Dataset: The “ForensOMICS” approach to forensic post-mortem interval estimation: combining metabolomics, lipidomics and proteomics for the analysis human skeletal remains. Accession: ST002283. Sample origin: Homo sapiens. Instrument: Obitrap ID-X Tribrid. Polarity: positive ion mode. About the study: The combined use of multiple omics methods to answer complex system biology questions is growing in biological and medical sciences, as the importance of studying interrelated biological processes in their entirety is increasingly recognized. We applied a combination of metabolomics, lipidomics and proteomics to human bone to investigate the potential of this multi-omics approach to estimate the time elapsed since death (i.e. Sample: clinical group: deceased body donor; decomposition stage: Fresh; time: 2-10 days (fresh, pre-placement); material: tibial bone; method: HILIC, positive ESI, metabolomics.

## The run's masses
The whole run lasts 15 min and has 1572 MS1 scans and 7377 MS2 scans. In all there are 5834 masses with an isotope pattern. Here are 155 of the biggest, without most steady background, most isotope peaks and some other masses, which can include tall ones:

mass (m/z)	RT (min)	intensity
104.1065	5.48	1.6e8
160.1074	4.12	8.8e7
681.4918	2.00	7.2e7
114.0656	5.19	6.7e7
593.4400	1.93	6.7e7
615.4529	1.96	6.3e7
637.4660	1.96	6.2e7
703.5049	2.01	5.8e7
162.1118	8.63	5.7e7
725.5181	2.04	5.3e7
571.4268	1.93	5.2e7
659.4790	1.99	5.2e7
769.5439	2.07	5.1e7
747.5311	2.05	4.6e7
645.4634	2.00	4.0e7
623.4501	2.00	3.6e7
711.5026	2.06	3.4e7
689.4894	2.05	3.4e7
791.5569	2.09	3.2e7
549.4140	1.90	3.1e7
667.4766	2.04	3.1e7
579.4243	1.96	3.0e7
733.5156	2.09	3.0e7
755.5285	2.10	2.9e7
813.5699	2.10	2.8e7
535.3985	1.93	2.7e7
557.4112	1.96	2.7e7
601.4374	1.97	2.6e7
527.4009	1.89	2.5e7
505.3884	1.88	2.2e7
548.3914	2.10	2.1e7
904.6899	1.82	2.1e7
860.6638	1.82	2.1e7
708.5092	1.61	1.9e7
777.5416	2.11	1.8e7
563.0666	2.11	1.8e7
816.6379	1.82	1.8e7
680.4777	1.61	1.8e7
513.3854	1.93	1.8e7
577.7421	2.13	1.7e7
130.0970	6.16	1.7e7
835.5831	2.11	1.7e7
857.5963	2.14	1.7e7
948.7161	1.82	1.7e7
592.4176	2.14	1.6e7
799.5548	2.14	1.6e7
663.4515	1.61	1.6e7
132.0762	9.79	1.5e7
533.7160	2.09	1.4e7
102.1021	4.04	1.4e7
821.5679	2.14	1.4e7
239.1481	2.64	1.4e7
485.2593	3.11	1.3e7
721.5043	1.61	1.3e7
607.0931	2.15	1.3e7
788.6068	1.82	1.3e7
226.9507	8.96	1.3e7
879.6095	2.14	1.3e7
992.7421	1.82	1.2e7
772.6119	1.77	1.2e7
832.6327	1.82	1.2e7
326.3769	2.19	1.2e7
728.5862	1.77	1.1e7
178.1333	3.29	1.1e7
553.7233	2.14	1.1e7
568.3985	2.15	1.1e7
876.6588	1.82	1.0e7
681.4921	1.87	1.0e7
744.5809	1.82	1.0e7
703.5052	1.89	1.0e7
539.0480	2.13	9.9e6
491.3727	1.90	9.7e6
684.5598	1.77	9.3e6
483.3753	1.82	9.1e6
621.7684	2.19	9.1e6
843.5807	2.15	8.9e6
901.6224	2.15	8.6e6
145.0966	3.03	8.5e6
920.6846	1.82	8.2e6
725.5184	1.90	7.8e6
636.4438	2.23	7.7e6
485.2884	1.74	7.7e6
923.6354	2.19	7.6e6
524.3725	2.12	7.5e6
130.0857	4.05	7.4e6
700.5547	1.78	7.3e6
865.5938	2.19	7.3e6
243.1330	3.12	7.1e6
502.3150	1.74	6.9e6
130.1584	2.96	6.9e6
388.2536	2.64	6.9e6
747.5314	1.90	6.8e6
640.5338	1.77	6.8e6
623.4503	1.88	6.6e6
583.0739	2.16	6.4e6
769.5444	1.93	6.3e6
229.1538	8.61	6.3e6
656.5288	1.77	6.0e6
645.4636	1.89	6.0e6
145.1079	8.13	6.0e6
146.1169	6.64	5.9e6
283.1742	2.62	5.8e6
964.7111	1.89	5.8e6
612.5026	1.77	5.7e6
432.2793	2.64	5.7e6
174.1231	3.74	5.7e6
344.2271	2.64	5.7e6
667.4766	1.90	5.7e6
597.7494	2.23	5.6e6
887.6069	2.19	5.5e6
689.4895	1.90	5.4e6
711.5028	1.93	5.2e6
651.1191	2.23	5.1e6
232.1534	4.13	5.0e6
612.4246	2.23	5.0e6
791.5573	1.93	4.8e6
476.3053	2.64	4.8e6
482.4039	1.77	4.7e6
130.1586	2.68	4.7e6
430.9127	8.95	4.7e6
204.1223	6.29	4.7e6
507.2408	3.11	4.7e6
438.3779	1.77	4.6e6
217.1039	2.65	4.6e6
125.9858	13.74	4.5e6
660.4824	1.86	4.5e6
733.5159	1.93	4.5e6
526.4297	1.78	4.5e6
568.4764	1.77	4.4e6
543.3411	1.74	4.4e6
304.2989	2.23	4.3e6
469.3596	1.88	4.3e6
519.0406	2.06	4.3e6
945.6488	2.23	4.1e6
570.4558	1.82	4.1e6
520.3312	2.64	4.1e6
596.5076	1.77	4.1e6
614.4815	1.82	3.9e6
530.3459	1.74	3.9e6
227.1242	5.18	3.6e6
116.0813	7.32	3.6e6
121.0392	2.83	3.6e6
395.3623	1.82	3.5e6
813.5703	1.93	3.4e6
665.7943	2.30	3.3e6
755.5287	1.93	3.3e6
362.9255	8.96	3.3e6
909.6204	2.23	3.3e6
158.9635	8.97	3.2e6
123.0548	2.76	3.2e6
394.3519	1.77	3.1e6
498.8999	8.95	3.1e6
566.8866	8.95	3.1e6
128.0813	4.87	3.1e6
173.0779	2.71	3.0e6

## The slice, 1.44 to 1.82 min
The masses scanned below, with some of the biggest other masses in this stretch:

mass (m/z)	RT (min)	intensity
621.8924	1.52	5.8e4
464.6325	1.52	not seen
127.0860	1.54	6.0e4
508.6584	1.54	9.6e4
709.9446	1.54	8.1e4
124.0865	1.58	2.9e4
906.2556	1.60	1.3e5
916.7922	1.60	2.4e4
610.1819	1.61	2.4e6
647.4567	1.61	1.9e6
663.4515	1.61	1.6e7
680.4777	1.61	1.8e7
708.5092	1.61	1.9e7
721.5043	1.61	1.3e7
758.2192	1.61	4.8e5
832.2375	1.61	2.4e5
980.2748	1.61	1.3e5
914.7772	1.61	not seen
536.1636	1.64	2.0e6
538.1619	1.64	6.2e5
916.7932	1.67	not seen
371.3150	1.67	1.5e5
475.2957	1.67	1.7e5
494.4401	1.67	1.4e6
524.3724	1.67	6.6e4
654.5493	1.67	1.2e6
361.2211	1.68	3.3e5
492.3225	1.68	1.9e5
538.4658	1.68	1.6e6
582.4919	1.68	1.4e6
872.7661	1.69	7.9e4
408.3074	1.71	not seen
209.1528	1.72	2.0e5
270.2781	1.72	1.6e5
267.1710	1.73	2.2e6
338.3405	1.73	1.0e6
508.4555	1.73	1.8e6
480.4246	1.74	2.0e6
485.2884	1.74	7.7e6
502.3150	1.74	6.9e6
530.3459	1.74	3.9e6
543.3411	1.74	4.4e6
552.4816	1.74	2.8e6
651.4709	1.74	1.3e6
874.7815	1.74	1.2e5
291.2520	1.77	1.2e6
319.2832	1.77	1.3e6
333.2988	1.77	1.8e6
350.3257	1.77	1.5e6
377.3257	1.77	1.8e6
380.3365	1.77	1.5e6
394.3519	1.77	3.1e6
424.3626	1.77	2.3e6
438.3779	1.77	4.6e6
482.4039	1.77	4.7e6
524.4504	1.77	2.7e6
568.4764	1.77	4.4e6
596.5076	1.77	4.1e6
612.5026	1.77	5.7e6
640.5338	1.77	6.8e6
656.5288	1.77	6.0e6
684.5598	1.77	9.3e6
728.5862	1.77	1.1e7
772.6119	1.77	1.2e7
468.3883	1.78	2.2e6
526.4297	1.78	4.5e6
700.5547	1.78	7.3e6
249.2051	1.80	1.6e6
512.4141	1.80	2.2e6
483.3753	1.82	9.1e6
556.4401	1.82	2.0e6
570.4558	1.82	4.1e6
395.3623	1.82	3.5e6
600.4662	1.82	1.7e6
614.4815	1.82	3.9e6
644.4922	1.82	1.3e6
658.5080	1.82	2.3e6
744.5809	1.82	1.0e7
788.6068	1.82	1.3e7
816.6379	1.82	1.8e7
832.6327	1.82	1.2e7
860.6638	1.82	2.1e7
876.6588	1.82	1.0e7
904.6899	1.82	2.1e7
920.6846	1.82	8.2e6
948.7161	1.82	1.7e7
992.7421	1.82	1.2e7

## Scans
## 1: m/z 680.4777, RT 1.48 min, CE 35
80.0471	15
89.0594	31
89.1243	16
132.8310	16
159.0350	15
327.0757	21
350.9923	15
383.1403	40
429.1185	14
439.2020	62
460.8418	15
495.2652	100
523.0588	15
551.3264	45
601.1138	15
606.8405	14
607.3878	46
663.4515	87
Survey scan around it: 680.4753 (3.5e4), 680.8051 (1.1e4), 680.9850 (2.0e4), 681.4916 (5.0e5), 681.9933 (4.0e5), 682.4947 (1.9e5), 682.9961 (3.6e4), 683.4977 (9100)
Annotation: Likely formula C42H63O4P ([M+NH4]+, ion C42H67NO4P+).

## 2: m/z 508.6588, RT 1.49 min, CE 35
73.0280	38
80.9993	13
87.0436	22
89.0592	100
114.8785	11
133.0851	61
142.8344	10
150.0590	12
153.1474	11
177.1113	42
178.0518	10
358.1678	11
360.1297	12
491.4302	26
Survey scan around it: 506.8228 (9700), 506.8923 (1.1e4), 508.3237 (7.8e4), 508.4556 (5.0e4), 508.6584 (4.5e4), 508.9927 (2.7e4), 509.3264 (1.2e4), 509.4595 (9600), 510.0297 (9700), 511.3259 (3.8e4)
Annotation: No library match. No confident formula. The spectrum may be mixed.

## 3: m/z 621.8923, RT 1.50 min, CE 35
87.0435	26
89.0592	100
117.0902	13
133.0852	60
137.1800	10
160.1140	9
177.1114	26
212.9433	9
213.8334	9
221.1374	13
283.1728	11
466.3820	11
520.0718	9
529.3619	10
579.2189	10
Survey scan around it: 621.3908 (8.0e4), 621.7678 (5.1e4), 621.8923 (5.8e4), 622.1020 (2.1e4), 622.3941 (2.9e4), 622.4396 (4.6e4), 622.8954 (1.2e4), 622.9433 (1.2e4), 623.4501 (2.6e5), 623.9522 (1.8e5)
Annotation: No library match. No confident formula. The spectrum may be mixed.

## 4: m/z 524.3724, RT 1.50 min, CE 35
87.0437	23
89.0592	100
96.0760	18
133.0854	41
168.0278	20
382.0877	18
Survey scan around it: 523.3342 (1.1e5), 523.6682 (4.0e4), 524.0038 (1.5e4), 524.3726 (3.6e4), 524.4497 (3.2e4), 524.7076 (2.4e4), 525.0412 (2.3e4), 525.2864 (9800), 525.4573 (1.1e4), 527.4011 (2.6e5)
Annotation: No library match. No confident formula. The spectrum may be mixed.

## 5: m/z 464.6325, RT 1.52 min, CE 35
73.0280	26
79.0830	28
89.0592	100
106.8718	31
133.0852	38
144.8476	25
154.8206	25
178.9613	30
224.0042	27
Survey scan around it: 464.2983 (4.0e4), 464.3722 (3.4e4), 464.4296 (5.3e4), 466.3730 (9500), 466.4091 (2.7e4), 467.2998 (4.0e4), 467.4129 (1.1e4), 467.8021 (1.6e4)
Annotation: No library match. No confident formula.

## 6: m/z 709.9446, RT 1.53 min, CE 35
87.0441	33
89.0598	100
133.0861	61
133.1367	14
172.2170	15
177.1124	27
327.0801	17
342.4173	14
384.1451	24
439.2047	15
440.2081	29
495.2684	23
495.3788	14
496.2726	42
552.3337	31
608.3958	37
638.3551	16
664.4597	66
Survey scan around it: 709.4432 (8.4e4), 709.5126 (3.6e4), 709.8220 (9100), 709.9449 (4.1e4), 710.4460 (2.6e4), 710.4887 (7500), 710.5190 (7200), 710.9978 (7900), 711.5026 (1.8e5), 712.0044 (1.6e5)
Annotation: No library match. No confident formula. The spectrum may be mixed.

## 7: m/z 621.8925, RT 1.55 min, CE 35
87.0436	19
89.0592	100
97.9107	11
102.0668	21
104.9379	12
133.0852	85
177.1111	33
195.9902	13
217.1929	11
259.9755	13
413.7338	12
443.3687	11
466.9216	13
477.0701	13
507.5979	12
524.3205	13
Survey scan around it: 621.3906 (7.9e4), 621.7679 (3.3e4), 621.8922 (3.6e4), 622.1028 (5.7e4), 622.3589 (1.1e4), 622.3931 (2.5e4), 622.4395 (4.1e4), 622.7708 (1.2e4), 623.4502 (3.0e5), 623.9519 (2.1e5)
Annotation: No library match. No confident formula. The spectrum may be mixed.

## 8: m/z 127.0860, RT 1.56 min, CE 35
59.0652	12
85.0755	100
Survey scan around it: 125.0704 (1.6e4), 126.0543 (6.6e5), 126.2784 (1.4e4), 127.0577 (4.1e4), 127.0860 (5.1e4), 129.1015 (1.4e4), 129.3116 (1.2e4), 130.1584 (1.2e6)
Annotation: Likely formula C6H10N2O ([M+H]+, ion C6H11N2O+). This scan alone may not settle the call.
Fragment ions:
85.0755 C4H9N2+ loss of C2H2O

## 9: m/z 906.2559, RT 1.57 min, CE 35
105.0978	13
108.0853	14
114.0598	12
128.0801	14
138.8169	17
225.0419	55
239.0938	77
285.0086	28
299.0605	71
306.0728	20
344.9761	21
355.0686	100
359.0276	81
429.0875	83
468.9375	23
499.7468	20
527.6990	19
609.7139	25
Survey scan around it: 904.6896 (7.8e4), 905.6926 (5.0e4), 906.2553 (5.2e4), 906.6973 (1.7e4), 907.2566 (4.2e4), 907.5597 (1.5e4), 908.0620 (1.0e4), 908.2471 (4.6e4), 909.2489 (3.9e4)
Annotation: Reads as siloxane background ion. The spectrum may be mixed.

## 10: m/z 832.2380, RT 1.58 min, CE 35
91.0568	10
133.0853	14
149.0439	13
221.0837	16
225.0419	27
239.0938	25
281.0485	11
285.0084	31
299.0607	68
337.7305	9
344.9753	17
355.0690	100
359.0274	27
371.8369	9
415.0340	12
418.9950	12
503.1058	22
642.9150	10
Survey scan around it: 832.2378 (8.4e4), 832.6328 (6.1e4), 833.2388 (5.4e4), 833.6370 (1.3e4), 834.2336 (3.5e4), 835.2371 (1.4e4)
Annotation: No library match. No confident formula.

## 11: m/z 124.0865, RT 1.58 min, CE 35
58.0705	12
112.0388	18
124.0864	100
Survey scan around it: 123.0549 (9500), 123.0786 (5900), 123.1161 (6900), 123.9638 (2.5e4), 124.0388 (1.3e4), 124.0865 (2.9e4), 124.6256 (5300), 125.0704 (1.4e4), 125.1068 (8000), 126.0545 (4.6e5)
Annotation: The ion is C6H10N3+. This scan alone may not settle the call. The spectrum may be mixed.

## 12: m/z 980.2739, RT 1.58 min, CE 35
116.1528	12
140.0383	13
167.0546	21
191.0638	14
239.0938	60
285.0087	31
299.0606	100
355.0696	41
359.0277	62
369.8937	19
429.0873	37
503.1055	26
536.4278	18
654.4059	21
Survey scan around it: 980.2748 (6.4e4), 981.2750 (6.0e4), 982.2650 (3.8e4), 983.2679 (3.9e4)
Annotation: Reads as siloxane background ion.

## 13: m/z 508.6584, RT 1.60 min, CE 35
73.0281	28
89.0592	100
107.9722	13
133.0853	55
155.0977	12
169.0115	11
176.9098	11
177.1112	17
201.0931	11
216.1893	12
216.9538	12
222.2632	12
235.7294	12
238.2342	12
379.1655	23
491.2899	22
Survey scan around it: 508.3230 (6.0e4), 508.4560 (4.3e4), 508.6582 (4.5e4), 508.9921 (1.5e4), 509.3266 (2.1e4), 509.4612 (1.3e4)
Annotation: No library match. No confident formula. The spectrum may be mixed.

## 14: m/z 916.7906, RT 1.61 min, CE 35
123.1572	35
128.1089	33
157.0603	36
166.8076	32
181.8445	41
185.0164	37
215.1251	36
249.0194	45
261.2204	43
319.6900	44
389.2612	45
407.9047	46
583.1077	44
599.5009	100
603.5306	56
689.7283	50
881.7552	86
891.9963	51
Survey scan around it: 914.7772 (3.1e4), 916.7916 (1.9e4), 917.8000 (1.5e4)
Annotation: The ion is C57H106NO7+. This scan alone may not settle the call. Much of the strong signal is not assigned to this ion.

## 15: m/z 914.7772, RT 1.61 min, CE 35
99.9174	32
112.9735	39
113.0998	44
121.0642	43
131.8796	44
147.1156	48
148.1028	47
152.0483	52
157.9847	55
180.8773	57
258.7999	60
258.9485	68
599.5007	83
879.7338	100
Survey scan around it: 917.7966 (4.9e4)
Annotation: Tentative composition C57H104NO7+. Much of the strong signal is not assigned to this ion.

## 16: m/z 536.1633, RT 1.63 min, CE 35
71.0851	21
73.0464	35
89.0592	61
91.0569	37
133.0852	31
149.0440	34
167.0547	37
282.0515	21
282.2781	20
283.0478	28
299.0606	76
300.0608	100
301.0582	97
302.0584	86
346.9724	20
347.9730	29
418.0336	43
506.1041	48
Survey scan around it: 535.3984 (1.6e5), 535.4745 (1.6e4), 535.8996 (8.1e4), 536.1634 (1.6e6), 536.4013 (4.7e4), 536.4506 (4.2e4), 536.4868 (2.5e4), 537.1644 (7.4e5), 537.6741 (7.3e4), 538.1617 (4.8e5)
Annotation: Reads as siloxane background ion. This scan alone may not settle the call.

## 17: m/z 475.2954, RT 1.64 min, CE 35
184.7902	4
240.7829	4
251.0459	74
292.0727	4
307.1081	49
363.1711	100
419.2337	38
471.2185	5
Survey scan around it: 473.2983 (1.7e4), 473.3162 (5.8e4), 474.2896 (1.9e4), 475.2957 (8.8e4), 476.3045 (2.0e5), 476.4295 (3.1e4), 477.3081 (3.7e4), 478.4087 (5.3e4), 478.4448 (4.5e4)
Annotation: Tentatively bis(2,4-ditert-butylphenyl) hydrogen phosphate, CC(C)(C)c1ccc(OP(=O)(O)Oc2ccc(C(C)(C)C)cc2C(C)(C)C)c(C(C)(C)C)c1 (C28H43O4P, [M+H]+). Likely class: Organic phosphoric acids and derivatives.
Candidates for C28H43O4P [M+H]+, with the chance of each:
bis(2,4-ditert-butylphenyl) hydrogen phosphate, CC(C)(C)c1ccc(OP(=O)(O)Oc2ccc(C(C)(C)C)cc2C(C)(C)C)c(C(C)(C)C)c1 59%
something else 41%
Fragment ions:
419.2337 C24H36O4P+ loss of C4H8
363.1711 C20H28O4P+ loss of C8H16
307.1081 C16H20O4P+ loss of C12H24
251.0459 C12H12O4P+

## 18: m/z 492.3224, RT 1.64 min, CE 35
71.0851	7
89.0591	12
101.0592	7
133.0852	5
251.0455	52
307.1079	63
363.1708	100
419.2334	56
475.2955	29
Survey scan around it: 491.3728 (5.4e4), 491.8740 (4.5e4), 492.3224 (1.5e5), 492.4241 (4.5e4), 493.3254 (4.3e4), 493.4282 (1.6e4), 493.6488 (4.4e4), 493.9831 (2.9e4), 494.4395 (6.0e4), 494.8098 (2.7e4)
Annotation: Appears at about the same time as scan 17, and together they fit one molecule, C28H43O4P, as [M+H]+ there and [M+NH4]+ here. Tentatively bis(2,4-ditert-butylphenyl) hydrogen phosphate, CC(C)(C)c1ccc(OP(=O)(O)Oc2ccc(C(C)(C)C)cc2C(C)(C)C)c(C(C)(C)C)c1 (C28H43O4P, [M+NH4]+). Likely class: Organic phosphoric acids and derivatives.
Candidates for C28H43O4P [M+NH4]+, with the chance of each:
bis(2,4-ditert-butylphenyl) hydrogen phosphate, CC(C)(C)c1ccc(OP(=O)(O)Oc2ccc(C(C)(C)C)cc2C(C)(C)C)c(C(C)(C)C)c1 62%
bis(2,6-ditert-butylphenyl) hydrogen phosphate, CC(C)(C)c1cccc(C(C)(C)C)c1OP(=O)(O)Oc1c(C(C)(C)C)cccc1C(C)(C)C 4%
bis(3,5-ditert-butylphenyl) hydrogen phosphate, CC(C)(C)c1cc(OP(=O)(O)Oc2cc(C(C)(C)C)cc(C(C)(C)C)c2)cc(C(C)(C)C)c1 3%
something else 31%
Fragment ions:
475.2955 C28H44O4P+ loss of NH3
419.2334 C24H36O4P+ loss of C4H11N
363.1708 C20H28O4P+ loss of C8H19N
307.1079 C16H20O4P+ loss of C12H27N
251.0455 C12H12O4P+
71.0851 C5H11+

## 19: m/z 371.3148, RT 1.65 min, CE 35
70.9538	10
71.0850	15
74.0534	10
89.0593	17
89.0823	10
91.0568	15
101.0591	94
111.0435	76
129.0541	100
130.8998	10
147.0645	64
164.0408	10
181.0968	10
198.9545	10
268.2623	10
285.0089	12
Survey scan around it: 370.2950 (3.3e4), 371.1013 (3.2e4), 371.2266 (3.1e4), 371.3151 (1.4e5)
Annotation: [M+H]+ of C22H42O4, probably Di(2-ethylhexyl) adipate, CCCCC(CC)COC(=O)CCCCC(=O)OCC(CC)CCCC. Likely class: Fatty Acyls.
Candidates for C22H42O4 [M+H]+, with the chance of each:
Di(2-ethylhexyl) adipate, CCCCC(CC)COC(=O)CCCCC(=O)OCC(CC)CCCC 73%
Dioctyl adipate, CCCCCCCCOC(=O)CCCCC(=O)OCCCCCCCC 7%
something else 20%
Fragment ions:
147.0645 C6H11O4+
129.0541 C6H9O3+
111.0435 C6H7O2+
101.0591 C5H9O2+
71.0850 C5H11+

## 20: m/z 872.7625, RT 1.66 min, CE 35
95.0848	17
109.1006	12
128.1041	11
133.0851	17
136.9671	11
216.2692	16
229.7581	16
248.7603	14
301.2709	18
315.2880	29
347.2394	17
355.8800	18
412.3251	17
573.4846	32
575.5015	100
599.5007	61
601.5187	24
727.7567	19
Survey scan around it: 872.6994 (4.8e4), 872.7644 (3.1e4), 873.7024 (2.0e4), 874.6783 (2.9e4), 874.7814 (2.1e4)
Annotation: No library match. No confident formula. The spectrum may be mixed.

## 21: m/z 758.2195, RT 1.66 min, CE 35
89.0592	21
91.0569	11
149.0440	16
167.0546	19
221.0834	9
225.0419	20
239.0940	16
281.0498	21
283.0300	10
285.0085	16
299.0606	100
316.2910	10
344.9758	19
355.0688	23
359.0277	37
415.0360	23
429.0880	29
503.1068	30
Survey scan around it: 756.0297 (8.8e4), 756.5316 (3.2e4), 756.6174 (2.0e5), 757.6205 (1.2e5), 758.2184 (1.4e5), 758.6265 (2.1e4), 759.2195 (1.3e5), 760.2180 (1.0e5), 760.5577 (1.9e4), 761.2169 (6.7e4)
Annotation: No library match. No confident formula.

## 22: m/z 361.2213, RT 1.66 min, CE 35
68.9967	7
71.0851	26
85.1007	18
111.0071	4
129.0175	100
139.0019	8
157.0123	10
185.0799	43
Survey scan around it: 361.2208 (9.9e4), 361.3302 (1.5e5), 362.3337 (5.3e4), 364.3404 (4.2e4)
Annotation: [M+H]+ of C18H32O7, probably Tributyl citrate, CCCCOC(=O)CC(O)(CC(=O)OCCCC)C(=O)OCCCC. Likely class: Carboxylic acids and derivatives. The spectrum may be mixed.
Candidates for C18H32O7 [M+H]+, with the chance of each:
Tributyl citrate, CCCCOC(=O)CC(O)(CC(=O)OCCCC)C(=O)OCCCC 78%
tris(2-methylpropyl) 2-hydroxypropane-1,2,3-tricarboxylate, CC(C)COC(=O)CC(O)(CC(=O)OCC(C)C)C(=O)OCC(C)C 5%
something else 17%
Fragment ions:
185.0799 C9H13O4+ loss of C9H20O3
157.0123 C6H5O5+
129.0175 C5H5O4+
111.0071 C5H3O3+
85.1007 C6H13+
71.0851 C5H11+
68.9967 C3HO2+

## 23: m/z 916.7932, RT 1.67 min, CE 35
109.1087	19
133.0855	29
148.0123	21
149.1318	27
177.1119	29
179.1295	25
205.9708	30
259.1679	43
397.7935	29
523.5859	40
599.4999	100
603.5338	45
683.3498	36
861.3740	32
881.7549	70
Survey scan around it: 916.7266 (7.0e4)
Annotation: Tentative composition C57H106NO7+.
Fragment ions:
881.7549 C57H101O6+ loss of H2O + NH3
599.4999 C39H67O4+
259.1679 C17H23O2+
179.1295 C11H17NO+•
149.1318 C11H17+

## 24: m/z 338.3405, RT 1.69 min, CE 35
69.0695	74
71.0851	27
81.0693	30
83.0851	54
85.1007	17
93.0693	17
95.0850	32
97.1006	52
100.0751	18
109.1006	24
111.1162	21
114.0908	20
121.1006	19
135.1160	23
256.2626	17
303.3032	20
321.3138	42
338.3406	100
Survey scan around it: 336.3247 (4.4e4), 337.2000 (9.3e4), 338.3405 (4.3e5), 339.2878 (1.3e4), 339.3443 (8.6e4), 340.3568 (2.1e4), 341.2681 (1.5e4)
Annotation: C22H43NO, seen as [M+H]+: FA 22:1 amide. (fatty acid amide).
Fragment ions:
338.3406 C22H44NO+ precursor
321.3138 C22H41O+ loss of NH3
303.3032 C22H39+ loss of H2O + NH3
135.1160 C10H15+
121.1006 C9H13+
114.0908 C6H12NO+
111.1162 C8H15+
109.1006 C8H13+
100.0751 C5H10NO+
97.1006 C7H13+
95.0850 C7H11+
93.0693 C7H9+
85.1007 C6H13+
83.0851 C6H11+
81.0693 C6H9+
71.0851 C5H11+
69.0695 C5H9+

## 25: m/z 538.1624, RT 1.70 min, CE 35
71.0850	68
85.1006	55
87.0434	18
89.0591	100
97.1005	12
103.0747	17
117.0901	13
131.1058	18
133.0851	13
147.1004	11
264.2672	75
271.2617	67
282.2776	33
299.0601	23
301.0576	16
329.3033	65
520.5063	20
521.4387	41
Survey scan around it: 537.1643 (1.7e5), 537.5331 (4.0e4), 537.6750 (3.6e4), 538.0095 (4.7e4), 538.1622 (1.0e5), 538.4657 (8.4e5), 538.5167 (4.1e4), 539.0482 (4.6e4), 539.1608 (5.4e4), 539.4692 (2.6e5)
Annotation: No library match. No confident formula. The spectrum may be mixed.

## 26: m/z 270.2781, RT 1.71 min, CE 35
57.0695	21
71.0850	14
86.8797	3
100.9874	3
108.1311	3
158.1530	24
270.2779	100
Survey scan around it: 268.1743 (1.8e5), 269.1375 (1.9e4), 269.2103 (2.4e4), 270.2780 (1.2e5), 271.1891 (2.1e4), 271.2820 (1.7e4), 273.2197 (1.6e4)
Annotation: Likely formula C17H35NO ([M+H]+, ion C17H36NO+).
Candidates for C17H35NO [M+H]+, with the chance of each:
N,N-bis(2-ethylhexyl)formamide, CCCCC(CC)CN(C=O)CC(CC)CCCC 28%
N,N-dioctylformamide, CCCCCCCCN(C=O)CCCCCCCC 6%
N-octylnonanamide, CCCCCCCCNC(=O)CCCCCCCC 4%
something else 62%
Fragment ions:
270.2779 C17H36NO+ precursor
158.1530 C9H20NO+ loss of C8H16
71.0850 C5H11+ loss of C12H25NO
57.0695 C4H9+

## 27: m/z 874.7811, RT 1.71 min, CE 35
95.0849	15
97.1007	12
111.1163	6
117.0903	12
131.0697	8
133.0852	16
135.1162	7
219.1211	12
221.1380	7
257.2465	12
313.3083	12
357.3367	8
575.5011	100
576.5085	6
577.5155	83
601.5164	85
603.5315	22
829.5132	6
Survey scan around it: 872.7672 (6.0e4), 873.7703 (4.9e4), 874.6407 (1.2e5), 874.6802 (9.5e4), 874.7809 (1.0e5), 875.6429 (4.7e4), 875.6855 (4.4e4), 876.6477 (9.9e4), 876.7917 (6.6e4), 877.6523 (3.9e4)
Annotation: Likely formula C55H100O6 ([M+NH4]+, ion C55H104NO6+). Likely class: Glycerolipids.
Fragment ions:
603.5315 C39H71O4+
601.5164 C39H69O4+
577.5155 C37H69O4+
575.5011 C37H67O4+
313.3083 C20H41O2+
257.2465 C16H33O2+
219.1211 C10H19O5+
135.1162 C10H15+
131.0697 C6H11O3+
117.0903 C6H13O2+
111.1163 C8H15+
97.1007 C7H13+
95.0849 C7H11+

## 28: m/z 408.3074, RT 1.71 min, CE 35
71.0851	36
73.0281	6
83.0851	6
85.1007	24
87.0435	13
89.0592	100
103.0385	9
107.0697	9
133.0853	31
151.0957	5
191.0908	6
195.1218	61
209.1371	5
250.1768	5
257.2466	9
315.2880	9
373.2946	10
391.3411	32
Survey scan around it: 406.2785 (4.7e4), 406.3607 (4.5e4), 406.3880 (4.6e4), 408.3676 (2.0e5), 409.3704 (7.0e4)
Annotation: Formula C22H43NO4 ([M+Na]+), rings plus double bonds: 2. No structure assigned.
Fragment ions:
315.2880 C19H39O3+ loss of C3H4NNaO
257.2466 C16H33O2+ loss of C6H10NNaO2
250.1768 C13H25NNaO2+ loss of C9H18O2
151.0957 C6H15O4+
107.0697 C4H11O3+
103.0385 C4H7O3+
87.0435 C4H7O2+
85.1007 C6H13+
83.0851 C6H11+
73.0281 C3H5O2+
71.0851 C5H11+

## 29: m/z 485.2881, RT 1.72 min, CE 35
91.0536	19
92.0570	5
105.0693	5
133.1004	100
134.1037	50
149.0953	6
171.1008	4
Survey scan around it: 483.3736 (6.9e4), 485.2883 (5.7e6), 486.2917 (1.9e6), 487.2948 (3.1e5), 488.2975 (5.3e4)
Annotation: [M+H]+ of C29H40O6, probably CCCc1ccc(C2OC(C(O)CO)C3OC(c4ccc(CCC)cc4)OC(CCC)C3O2)cc1. Likely class: Benzene and substituted derivatives.
Candidates for C29H40O6 [M+H]+, with the chance of each:
CCCc1ccc(C2OC(C(O)CO)C3OC(c4ccc(CCC)cc4)OC(CCC)C3O2)cc1 73%
something else 27%
Fragment ions:
171.1008 C9H15O3+
149.0953 C10H13O+
133.1004 C10H13+
105.0693 C8H9+
91.0536 C7H7+ benzyl/tropylium

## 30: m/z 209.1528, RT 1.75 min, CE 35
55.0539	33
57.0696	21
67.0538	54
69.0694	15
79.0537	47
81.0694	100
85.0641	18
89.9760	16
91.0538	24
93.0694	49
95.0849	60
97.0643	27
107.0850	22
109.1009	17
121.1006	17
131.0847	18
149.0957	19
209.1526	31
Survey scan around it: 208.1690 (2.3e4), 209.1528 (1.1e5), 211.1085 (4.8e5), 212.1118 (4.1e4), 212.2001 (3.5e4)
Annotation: The ion is C13H21O2+.
Fragment ions:
209.1526 C13H21O2+ precursor
149.0957 C10H13O+ loss of C3H8O
131.0847 C10H11+
121.1006 C9H13+ loss of C4H8O2
109.1009 C8H13+ loss of C5H8O2
107.0850 C8H11+ loss of C5H10O2
97.0643 C6H9O+ loss of C7H12O
95.0849 C7H11+ loss of C6H10O2
93.0694 C7H9+ loss of C6H12O2
91.0538 C7H7+ loss of C6H14O2
85.0641 C5H9O+ loss of C8H12O
81.0694 C6H9+ loss of C7H12O2
79.0537 C6H7+ loss of C7H14O2
69.0694 C5H9+ loss of C8H12O2
67.0538 C5H7+ loss of C8H14O2
57.0696 C4H9+ loss of C9H12O2
55.0539 C4H7+ loss of C9H14O2

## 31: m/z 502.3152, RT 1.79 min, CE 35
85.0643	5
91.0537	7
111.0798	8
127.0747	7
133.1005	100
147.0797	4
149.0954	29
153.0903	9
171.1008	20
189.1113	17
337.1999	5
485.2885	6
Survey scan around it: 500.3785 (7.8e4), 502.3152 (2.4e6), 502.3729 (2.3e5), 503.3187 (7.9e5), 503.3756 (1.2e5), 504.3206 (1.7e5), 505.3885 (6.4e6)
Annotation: Elutes with scan 29, and together they fit one molecule, C29H40O6, as [M+H]+ there and [M+NH4]+ here. C29H40O6, [M+NH4]+: CCCc1ccc(C2OC(C(O)CO)C3OC(c4ccc(CCC)cc4)OC(CCC)C3O2)cc1 or an isomer (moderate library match). (Benzenoids / Benzene and substituted derivatives).
Fragment ions:
485.2885 C29H41O6+ loss of NH3
189.1113 C9H17O4+
171.1008 C9H15O3+
153.0903 C9H13O2+
149.0954 C10H13O+
147.0797 C10H11O+
133.1005 C10H13+
91.0537 C7H7+
85.0643 C5H9O+

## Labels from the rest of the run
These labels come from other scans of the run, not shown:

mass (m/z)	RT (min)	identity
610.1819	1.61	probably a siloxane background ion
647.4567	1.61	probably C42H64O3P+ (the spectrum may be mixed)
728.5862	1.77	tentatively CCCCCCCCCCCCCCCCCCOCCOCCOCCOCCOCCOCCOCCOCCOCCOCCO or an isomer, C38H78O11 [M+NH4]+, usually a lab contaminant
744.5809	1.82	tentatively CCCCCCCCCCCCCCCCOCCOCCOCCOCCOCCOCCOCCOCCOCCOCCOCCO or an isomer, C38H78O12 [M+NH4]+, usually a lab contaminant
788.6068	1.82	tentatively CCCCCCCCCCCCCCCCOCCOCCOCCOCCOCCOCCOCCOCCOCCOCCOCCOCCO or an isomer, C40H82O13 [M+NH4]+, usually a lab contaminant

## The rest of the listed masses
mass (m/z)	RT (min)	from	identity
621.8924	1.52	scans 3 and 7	not assigned
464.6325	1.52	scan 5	not assigned
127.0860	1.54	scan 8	probably C6H10N2O [M+H]+
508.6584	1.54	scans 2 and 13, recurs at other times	not assigned (perhaps background, or a peak's tail)
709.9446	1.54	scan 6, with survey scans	probably an isotope peak of 709.4427
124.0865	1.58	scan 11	probably C6H10N3+ (the spectrum may be mixed)
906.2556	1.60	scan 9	probably a siloxane background ion
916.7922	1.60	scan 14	probably C57H106NO7+ (the spectrum may be mixed)
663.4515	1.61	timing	probably [M+H]+ of the molecule that gives 680.4777 (C42H63O4P)
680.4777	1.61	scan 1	probably C42H63O4P [M+NH4]+
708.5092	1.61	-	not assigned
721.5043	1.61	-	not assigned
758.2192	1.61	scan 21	not assigned
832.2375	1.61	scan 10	not assigned
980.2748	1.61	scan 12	probably a siloxane background ion
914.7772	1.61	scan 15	tentatively C57H104NO7+ (the spectrum may be mixed) (not in the survey scan, so doubtful)
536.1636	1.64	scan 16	probably a siloxane background ion
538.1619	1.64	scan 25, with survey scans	probably an isotope peak of 536.1636
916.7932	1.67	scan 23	tentatively C57H106NO7+ (not in the survey scan, so doubtful)
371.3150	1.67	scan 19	likely Di(2-ethylhexyl) adipate, C22H42O4 [M+H]+, usually a lab contaminant
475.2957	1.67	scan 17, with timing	probably [M+H]+ of the molecule that gives 492.3225 (C28H43O4P), usually a lab contaminant
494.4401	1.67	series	probably a PEG-type polymer or detergent, in a series 44.026 Da apart in neutral mass
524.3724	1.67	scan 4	not assigned
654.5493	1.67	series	probably a PEG-type polymer or detergent, in a series 44.026 Da apart in neutral mass
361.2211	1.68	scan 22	likely Tributyl citrate, C18H32O7 [M+H]+ (the spectrum may be mixed), usually a lab contaminant
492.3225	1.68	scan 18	tentatively bis(2,4-ditert-butylphenyl) hydrogen phosphate, C28H43O4P [M+NH4]+, usually a lab contaminant
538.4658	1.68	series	probably a PEG-type polymer or detergent, in a series 44.026 Da apart in neutral mass
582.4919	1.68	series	probably a PEG-type polymer or detergent, in a series 44.026 Da apart in neutral mass
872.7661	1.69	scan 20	not assigned
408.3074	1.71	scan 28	probably C22H43NO4 [M+Na]+ (not in the survey scan, so doubtful)
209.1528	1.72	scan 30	C13H21O2+
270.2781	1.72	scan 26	probably C17H35NO [M+H]+
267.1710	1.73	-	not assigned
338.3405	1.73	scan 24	putatively FA 22:1 amide, C22H43NO [M+H]+, usually a lab contaminant
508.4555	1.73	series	probably a PEG-type polymer or detergent, in a series 44.026 Da apart in neutral mass
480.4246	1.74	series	probably a PEG-type polymer or detergent, in a series 44.026 Da apart in neutral mass
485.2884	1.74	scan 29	likely CCCc1ccc(C2OC(C(O)CO)C3OC(c4ccc(CCC)cc4)OC(CCC)C3O2)cc1, C29H40O6 [M+H]+
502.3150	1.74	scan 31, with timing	probably [M+NH4]+ of the molecule that gives 485.2884 (C29H40O6)
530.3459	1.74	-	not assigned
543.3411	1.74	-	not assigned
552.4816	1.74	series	probably a PEG-type polymer or detergent, in a series 44.026 Da apart in neutral mass
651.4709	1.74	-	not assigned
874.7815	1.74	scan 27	probably C55H100O6 [M+NH4]+
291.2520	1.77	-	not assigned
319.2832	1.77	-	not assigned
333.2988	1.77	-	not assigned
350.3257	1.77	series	probably a PEG-type polymer or detergent, in a series 44.026 Da apart in neutral mass
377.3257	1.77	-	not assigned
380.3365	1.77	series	probably a PEG-type polymer or detergent, in a series 44.026 Da apart in neutral mass
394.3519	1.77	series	probably a PEG-type polymer or detergent, in a series 44.026 Da apart in neutral mass
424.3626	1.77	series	probably a PEG-type polymer or detergent, in a series 44.026 Da apart in neutral mass
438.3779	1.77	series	probably a PEG-type polymer or detergent, in a series 44.026 Da apart in neutral mass
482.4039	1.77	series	probably a PEG-type polymer or detergent, in a series 44.026 Da apart in neutral mass
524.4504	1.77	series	probably a PEG-type polymer or detergent, in a series 44.026 Da apart in neutral mass
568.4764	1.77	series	probably a PEG-type polymer or detergent, in a series 44.026 Da apart in neutral mass
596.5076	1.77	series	probably a PEG-type polymer or detergent, in a series 44.026 Da apart in neutral mass
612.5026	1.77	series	probably a PEG-type polymer or detergent, in a series 44.026 Da apart in neutral mass
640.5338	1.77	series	probably a PEG-type polymer or detergent, in a series 44.026 Da apart in neutral mass
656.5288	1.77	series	probably a PEG-type polymer or detergent, in a series 44.026 Da apart in neutral mass
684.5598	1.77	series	probably a PEG-type polymer or detergent, in a series 44.026 Da apart in neutral mass
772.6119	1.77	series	probably a PEG-type polymer or detergent, in a series 44.026 Da apart in neutral mass
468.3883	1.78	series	probably a PEG-type polymer or detergent, in a series 44.026 Da apart in neutral mass
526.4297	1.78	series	probably a PEG-type polymer or detergent, in a series 44.026 Da apart in neutral mass
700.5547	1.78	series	probably a PEG-type polymer or detergent, in a series 44.026 Da apart in neutral mass
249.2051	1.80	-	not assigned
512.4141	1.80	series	probably a PEG-type polymer or detergent, in a series 44.026 Da apart in neutral mass
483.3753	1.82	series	probably a PEG-type polymer or detergent, in a series 44.026 Da apart in neutral mass
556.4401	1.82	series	probably a PEG-type polymer or detergent, in a series 44.026 Da apart in neutral mass
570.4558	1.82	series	probably a PEG-type polymer or detergent, in a series 44.026 Da apart in neutral mass
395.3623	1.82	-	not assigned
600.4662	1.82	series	probably a PEG-type polymer or detergent, in a series 44.026 Da apart in neutral mass
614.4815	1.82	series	probably a PEG-type polymer or detergent, in a series 44.026 Da apart in neutral mass
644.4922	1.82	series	probably a PEG-type polymer or detergent, in a series 44.026 Da apart in neutral mass
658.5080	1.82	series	probably a PEG-type polymer or detergent, in a series 44.026 Da apart in neutral mass
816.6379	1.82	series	probably a PEG-type polymer or detergent, in a series 44.026 Da apart in neutral mass
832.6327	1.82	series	probably a PEG-type polymer or detergent, in a series 44.026 Da apart in neutral mass
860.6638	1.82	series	probably a PEG-type polymer or detergent, in a series 44.026 Da apart in neutral mass
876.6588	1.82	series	probably a PEG-type polymer or detergent, in a series 44.026 Da apart in neutral mass
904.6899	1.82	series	probably a PEG-type polymer or detergent, in a series 44.026 Da apart in neutral mass
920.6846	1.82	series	probably a PEG-type polymer or detergent, in a series 44.026 Da apart in neutral mass
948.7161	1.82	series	probably a PEG-type polymer or detergent, in a series 44.026 Da apart in neutral mass
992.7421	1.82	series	probably a PEG-type polymer or detergent, in a series 44.026 Da apart in neutral mass

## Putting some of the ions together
- At 1.61 min, 2 masses probably come from one molecule, C42H63O4P: 680.4777 [M+NH4]+ and 663.4515 [M+H]+.
- At 1.68 min, 2 masses probably come from one molecule, tentatively bis(2,4-ditert-butylphenyl) hydrogen phosphate (C28H43O4P), usually a lab contaminant: 492.3225 [M+NH4]+ and 475.2957 [M+H]+.
- At 1.74 min, 2 masses probably come from one molecule, likely CCCc1ccc(C2OC(C(O)CO)C3OC(c4ccc(CCC)cc4)OC(CCC)C3O2)cc1 (C29H40O6): 485.2884 [M+H]+ and 502.3150 [M+NH4]+.